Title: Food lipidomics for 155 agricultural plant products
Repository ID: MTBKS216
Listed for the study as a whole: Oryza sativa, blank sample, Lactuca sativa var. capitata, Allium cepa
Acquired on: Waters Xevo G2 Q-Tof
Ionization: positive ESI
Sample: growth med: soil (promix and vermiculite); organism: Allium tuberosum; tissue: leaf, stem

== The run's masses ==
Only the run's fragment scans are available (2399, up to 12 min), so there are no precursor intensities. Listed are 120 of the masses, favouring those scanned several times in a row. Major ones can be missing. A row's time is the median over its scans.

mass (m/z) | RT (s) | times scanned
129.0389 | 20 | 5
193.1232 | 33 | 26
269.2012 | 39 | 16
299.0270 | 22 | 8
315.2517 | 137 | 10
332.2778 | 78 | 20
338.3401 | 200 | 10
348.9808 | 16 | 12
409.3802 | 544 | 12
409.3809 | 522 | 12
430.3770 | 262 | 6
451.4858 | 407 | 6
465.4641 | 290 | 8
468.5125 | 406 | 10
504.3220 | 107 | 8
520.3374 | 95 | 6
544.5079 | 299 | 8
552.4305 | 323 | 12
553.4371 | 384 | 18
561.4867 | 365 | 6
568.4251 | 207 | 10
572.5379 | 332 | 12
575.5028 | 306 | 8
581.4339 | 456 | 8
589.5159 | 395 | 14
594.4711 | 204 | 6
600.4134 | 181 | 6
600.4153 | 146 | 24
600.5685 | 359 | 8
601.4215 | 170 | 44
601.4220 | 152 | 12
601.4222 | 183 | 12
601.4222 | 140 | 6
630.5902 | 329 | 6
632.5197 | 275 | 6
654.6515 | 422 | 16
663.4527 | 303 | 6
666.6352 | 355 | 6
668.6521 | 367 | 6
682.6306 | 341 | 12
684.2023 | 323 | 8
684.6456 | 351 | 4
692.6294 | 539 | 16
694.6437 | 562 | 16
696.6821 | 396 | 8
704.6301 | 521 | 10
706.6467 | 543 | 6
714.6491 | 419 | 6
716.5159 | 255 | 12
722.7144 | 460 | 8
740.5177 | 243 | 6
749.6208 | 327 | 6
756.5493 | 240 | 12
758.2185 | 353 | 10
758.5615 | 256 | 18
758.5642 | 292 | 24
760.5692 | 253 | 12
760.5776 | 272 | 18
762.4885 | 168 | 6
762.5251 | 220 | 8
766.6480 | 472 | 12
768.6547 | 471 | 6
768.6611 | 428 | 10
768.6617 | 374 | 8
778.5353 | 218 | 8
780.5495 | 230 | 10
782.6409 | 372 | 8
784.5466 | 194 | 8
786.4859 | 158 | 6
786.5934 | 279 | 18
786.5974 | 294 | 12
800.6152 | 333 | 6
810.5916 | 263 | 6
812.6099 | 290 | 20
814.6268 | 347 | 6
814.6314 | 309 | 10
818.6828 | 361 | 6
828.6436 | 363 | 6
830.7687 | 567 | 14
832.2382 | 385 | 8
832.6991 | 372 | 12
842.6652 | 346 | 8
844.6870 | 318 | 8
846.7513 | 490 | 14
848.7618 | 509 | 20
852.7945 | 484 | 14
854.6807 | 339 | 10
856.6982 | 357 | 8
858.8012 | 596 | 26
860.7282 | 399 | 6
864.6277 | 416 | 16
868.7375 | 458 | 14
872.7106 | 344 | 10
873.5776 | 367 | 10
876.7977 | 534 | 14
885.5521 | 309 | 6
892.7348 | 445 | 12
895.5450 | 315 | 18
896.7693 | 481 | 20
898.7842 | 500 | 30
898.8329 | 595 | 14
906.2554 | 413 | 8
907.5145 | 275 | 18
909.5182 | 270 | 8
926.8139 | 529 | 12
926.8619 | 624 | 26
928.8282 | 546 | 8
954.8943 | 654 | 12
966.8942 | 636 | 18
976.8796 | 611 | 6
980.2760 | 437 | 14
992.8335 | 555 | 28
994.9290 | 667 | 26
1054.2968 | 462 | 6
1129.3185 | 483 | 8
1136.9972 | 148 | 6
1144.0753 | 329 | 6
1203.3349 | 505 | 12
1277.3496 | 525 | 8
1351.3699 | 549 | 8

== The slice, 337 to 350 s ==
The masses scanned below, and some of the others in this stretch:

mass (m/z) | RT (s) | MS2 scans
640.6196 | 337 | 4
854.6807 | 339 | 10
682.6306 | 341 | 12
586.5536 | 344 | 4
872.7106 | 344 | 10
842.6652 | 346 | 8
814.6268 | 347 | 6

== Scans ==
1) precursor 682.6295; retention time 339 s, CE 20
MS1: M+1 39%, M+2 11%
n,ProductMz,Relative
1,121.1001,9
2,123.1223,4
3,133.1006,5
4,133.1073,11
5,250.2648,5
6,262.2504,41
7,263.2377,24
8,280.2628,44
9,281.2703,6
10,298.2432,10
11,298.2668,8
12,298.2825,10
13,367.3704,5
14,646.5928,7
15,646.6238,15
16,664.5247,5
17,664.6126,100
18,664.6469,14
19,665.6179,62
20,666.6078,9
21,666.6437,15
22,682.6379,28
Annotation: Ion formula C42H84NO5+; adduct and structure open.

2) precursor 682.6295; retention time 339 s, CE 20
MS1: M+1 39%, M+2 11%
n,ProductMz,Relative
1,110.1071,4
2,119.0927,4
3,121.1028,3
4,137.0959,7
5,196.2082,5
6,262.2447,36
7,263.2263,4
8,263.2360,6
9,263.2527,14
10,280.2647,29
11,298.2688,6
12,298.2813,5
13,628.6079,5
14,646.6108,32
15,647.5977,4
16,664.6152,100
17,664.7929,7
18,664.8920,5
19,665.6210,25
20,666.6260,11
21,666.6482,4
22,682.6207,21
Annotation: Precursor loses 2 H2O to 646.6108. Ion formula C42H84NO5+; adduct and structure open.

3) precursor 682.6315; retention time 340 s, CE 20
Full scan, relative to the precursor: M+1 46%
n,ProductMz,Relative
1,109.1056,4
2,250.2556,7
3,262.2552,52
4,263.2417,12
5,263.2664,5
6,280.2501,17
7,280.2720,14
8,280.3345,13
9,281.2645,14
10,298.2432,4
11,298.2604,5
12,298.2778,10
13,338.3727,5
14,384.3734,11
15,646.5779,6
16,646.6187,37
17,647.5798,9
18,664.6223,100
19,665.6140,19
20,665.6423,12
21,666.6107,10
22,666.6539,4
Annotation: Precursor loses NH3 to 665.6140, H2O to 664.6223, 2 H2O to 646.6187. Ion formula probably C42H84NO5+. Class: Sphingolipids.

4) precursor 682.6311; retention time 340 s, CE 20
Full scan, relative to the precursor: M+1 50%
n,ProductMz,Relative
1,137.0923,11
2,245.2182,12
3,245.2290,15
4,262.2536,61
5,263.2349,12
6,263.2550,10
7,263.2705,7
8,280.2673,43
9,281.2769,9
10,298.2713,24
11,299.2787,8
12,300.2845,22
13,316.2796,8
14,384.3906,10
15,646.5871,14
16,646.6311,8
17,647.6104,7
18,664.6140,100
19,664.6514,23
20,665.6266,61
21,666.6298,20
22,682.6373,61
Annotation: Ion formula C42H84NO5+; adduct and structure open. A better scan would help confirm this.

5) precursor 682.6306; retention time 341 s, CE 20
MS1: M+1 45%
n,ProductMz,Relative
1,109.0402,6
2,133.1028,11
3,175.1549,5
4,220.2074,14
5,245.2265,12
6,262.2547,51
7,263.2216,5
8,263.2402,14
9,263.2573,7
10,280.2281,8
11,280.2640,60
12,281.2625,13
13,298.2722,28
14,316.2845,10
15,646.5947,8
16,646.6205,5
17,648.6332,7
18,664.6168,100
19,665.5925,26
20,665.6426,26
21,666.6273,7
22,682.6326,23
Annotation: Tentatively the lipid Cer 42:1;O4 (C42H83NO5, [M+H]+).

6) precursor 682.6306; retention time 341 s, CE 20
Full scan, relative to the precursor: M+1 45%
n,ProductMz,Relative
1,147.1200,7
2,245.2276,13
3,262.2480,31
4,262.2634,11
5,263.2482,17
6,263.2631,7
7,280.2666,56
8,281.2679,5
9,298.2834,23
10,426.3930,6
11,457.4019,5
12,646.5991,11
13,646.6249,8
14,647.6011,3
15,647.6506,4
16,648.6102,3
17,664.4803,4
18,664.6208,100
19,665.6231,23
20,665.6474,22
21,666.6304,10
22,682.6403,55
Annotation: Precursor loses H2O to 664.6208. Ion C42H84NO5+, likely [M+H]+ of C42H83NO5; structure open. Class: Sphingolipids.

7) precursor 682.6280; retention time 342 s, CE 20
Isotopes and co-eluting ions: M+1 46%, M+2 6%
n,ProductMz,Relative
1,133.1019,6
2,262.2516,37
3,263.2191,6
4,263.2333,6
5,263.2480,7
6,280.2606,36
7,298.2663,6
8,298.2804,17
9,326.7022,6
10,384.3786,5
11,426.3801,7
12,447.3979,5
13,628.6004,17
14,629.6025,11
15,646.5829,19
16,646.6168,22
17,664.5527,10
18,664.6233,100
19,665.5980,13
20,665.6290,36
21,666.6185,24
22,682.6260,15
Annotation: Precursor loses H2O to 664.6233, 3 H2O to 628.6004. Ion formula probably C42H84NO5+.

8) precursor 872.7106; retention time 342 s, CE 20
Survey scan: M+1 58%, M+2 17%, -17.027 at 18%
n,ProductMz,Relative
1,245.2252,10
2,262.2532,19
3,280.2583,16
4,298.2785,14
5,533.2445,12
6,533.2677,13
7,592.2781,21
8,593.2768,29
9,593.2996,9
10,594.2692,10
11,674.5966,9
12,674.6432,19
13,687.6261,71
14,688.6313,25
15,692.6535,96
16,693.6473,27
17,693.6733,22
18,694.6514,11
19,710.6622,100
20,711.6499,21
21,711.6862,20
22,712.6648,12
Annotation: Precursor loses C6H10O5 to 710.6622, C6H12O6 to 692.6535. Ion C50H98NO10+, likely [M+H]+ of C50H97NO10; structure open. A better scan would help confirm this.

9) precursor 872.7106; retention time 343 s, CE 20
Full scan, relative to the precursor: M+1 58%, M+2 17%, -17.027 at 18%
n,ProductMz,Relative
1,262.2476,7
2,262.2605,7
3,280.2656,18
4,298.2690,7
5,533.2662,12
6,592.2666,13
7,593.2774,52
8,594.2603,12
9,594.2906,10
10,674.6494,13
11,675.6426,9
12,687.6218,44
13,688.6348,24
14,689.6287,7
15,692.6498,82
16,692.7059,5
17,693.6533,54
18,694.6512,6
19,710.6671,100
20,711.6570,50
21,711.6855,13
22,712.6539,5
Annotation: Ion C50H98NO10+, likely [M+H]+ of C50H97NO10; structure open. Class: Sphingolipids.

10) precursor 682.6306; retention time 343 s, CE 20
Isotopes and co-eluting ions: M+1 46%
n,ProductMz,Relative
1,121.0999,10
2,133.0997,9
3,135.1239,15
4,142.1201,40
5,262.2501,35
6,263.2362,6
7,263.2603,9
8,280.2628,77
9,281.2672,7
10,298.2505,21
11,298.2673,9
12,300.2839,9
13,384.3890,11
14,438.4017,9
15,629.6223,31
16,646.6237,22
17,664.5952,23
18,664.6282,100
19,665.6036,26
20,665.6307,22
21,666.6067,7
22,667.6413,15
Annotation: Precursor loses NH3 to 665.6036, H2O to 664.6282. Ion C42H84NO5+, likely [M+H]+ of C42H83NO5; structure open. Class: Sphingolipids.

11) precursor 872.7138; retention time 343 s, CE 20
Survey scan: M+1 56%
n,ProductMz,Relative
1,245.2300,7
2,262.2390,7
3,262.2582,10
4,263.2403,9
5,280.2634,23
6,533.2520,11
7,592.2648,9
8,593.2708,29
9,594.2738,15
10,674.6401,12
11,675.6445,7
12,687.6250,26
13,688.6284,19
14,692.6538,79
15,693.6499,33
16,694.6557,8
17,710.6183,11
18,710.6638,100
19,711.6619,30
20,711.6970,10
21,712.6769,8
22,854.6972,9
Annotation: Ion C50H98NO10+, likely [M+H]+ of C50H97NO10; structure open. Class: Sphingolipids.

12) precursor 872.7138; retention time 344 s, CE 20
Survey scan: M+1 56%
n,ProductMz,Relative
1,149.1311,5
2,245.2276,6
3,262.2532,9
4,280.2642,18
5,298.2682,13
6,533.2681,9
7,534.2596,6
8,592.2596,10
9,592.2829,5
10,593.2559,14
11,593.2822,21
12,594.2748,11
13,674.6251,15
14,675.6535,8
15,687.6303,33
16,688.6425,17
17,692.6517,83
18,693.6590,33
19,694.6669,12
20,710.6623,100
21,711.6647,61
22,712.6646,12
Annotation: Ion C50H98NO10+, likely [M+H]+ of C50H97NO10; structure open. Class: Sphingolipids.

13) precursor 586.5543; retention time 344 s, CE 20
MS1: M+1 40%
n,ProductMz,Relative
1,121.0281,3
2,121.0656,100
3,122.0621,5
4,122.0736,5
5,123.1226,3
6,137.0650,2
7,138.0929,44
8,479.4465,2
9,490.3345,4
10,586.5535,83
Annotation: Ion C39H72NO2+, likely [M+H]+ of C39H71NO2; structure open. Class: Phenols.
Structure candidates for C39H71NO2 [M+H]+, most likely first:
- CCCCCCCCCCCCCCCCCCCCCCCCCCCCCCC(=O)NCCc1ccc(O)cc1 (in silico) 22%
- something else 78%

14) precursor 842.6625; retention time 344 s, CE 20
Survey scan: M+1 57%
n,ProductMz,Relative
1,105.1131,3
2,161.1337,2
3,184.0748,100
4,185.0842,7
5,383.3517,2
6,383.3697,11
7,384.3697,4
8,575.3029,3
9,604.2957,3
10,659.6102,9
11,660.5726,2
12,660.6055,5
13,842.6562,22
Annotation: Level 3: PC 40:2 | C48H92NO8P | [M+H]+.

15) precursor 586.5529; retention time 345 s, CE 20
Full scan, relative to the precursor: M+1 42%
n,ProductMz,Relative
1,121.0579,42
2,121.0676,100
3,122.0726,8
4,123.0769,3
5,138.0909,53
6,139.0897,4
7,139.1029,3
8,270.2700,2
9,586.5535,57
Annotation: Ion formula C39H72NO2+; adduct and structure open. A better scan would help confirm this. Much of the strong signal is not assigned to this ion.

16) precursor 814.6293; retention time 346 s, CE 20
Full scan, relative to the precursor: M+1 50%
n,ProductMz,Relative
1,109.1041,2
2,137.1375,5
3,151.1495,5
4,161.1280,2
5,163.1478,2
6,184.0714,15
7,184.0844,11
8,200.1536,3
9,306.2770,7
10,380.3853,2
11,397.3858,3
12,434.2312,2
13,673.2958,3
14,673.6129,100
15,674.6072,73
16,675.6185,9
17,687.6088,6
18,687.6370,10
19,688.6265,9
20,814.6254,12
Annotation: Precursor loses C2H8NO4P to 673.6129. Ion formula probably C46H89NO8P+. Class: Glycerophospholipids.

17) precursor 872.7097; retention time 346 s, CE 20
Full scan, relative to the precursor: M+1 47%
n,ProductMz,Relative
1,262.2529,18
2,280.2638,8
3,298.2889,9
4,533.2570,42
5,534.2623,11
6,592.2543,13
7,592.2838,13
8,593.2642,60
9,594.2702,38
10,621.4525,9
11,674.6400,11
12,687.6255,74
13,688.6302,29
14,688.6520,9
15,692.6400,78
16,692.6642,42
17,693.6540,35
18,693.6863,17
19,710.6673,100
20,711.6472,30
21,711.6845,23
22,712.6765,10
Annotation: Precursor loses C6H10O5 to 710.6673. Ion C50H98NO10+, likely [M+H]+ of C50H97NO10; structure open. Class: Sphingolipids. A better scan would help confirm this.

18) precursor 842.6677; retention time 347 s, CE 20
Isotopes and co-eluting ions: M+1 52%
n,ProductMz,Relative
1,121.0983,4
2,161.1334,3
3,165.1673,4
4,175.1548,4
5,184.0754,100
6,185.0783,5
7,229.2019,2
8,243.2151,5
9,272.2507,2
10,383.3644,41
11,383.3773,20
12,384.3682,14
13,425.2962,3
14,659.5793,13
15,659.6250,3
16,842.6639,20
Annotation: Ion C48H93NO8P+, likely [M+H]+ of C48H92NO8P; structure open. Class: Glycerophospholipids. A better scan would help confirm this.

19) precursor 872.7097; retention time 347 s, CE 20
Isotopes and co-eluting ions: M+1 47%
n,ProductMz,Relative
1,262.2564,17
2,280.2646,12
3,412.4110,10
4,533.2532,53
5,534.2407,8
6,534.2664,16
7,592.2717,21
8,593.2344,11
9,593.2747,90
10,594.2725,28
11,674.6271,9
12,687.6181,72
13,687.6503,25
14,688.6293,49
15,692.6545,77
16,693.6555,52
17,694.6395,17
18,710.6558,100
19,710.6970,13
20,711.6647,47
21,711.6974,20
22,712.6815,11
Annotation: Precursor loses C6H10O5 to 710.6558, C6H12O6 to 692.6545. Ion C50H98NO10+, likely [M+H]+ of C50H97NO10; structure open. Class: Sphingolipids.

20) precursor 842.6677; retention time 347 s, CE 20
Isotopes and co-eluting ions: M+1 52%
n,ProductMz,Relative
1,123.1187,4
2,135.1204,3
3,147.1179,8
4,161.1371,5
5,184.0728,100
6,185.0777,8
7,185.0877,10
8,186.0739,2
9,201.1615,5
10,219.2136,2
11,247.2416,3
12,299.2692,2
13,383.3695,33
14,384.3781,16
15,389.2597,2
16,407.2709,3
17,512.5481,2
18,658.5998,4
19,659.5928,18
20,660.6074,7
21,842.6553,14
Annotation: Ion C48H93NO8P+, likely [M+H]+ of C48H92NO8P; structure open. Class: Glycerophospholipids. A better scan would help confirm this.

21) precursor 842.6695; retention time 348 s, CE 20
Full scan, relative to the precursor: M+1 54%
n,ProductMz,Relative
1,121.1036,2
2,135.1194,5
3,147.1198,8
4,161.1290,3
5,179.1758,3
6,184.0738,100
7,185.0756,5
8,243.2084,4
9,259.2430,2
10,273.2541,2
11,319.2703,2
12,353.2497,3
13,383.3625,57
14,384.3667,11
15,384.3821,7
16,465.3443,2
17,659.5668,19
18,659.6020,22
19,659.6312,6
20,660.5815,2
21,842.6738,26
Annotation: Ion C48H93NO8P+, likely [M+H]+ of C48H92NO8P; structure open. A better scan would help confirm this.

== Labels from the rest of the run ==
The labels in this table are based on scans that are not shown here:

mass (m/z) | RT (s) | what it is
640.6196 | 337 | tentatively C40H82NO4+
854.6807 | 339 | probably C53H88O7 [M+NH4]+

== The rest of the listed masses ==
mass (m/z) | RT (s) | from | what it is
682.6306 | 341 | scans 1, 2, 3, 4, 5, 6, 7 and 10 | tentatively Cer 42:1;O4, C42H83NO5 [M+H]+
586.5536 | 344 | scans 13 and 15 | probably C39H71NO2 [M+H]+
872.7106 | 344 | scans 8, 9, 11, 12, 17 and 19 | probably C50H97NO10 [M+H]+
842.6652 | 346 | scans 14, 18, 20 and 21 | PC 40:2, C48H92NO8P [M+H]+
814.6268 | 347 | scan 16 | tentatively C46H89NO8P+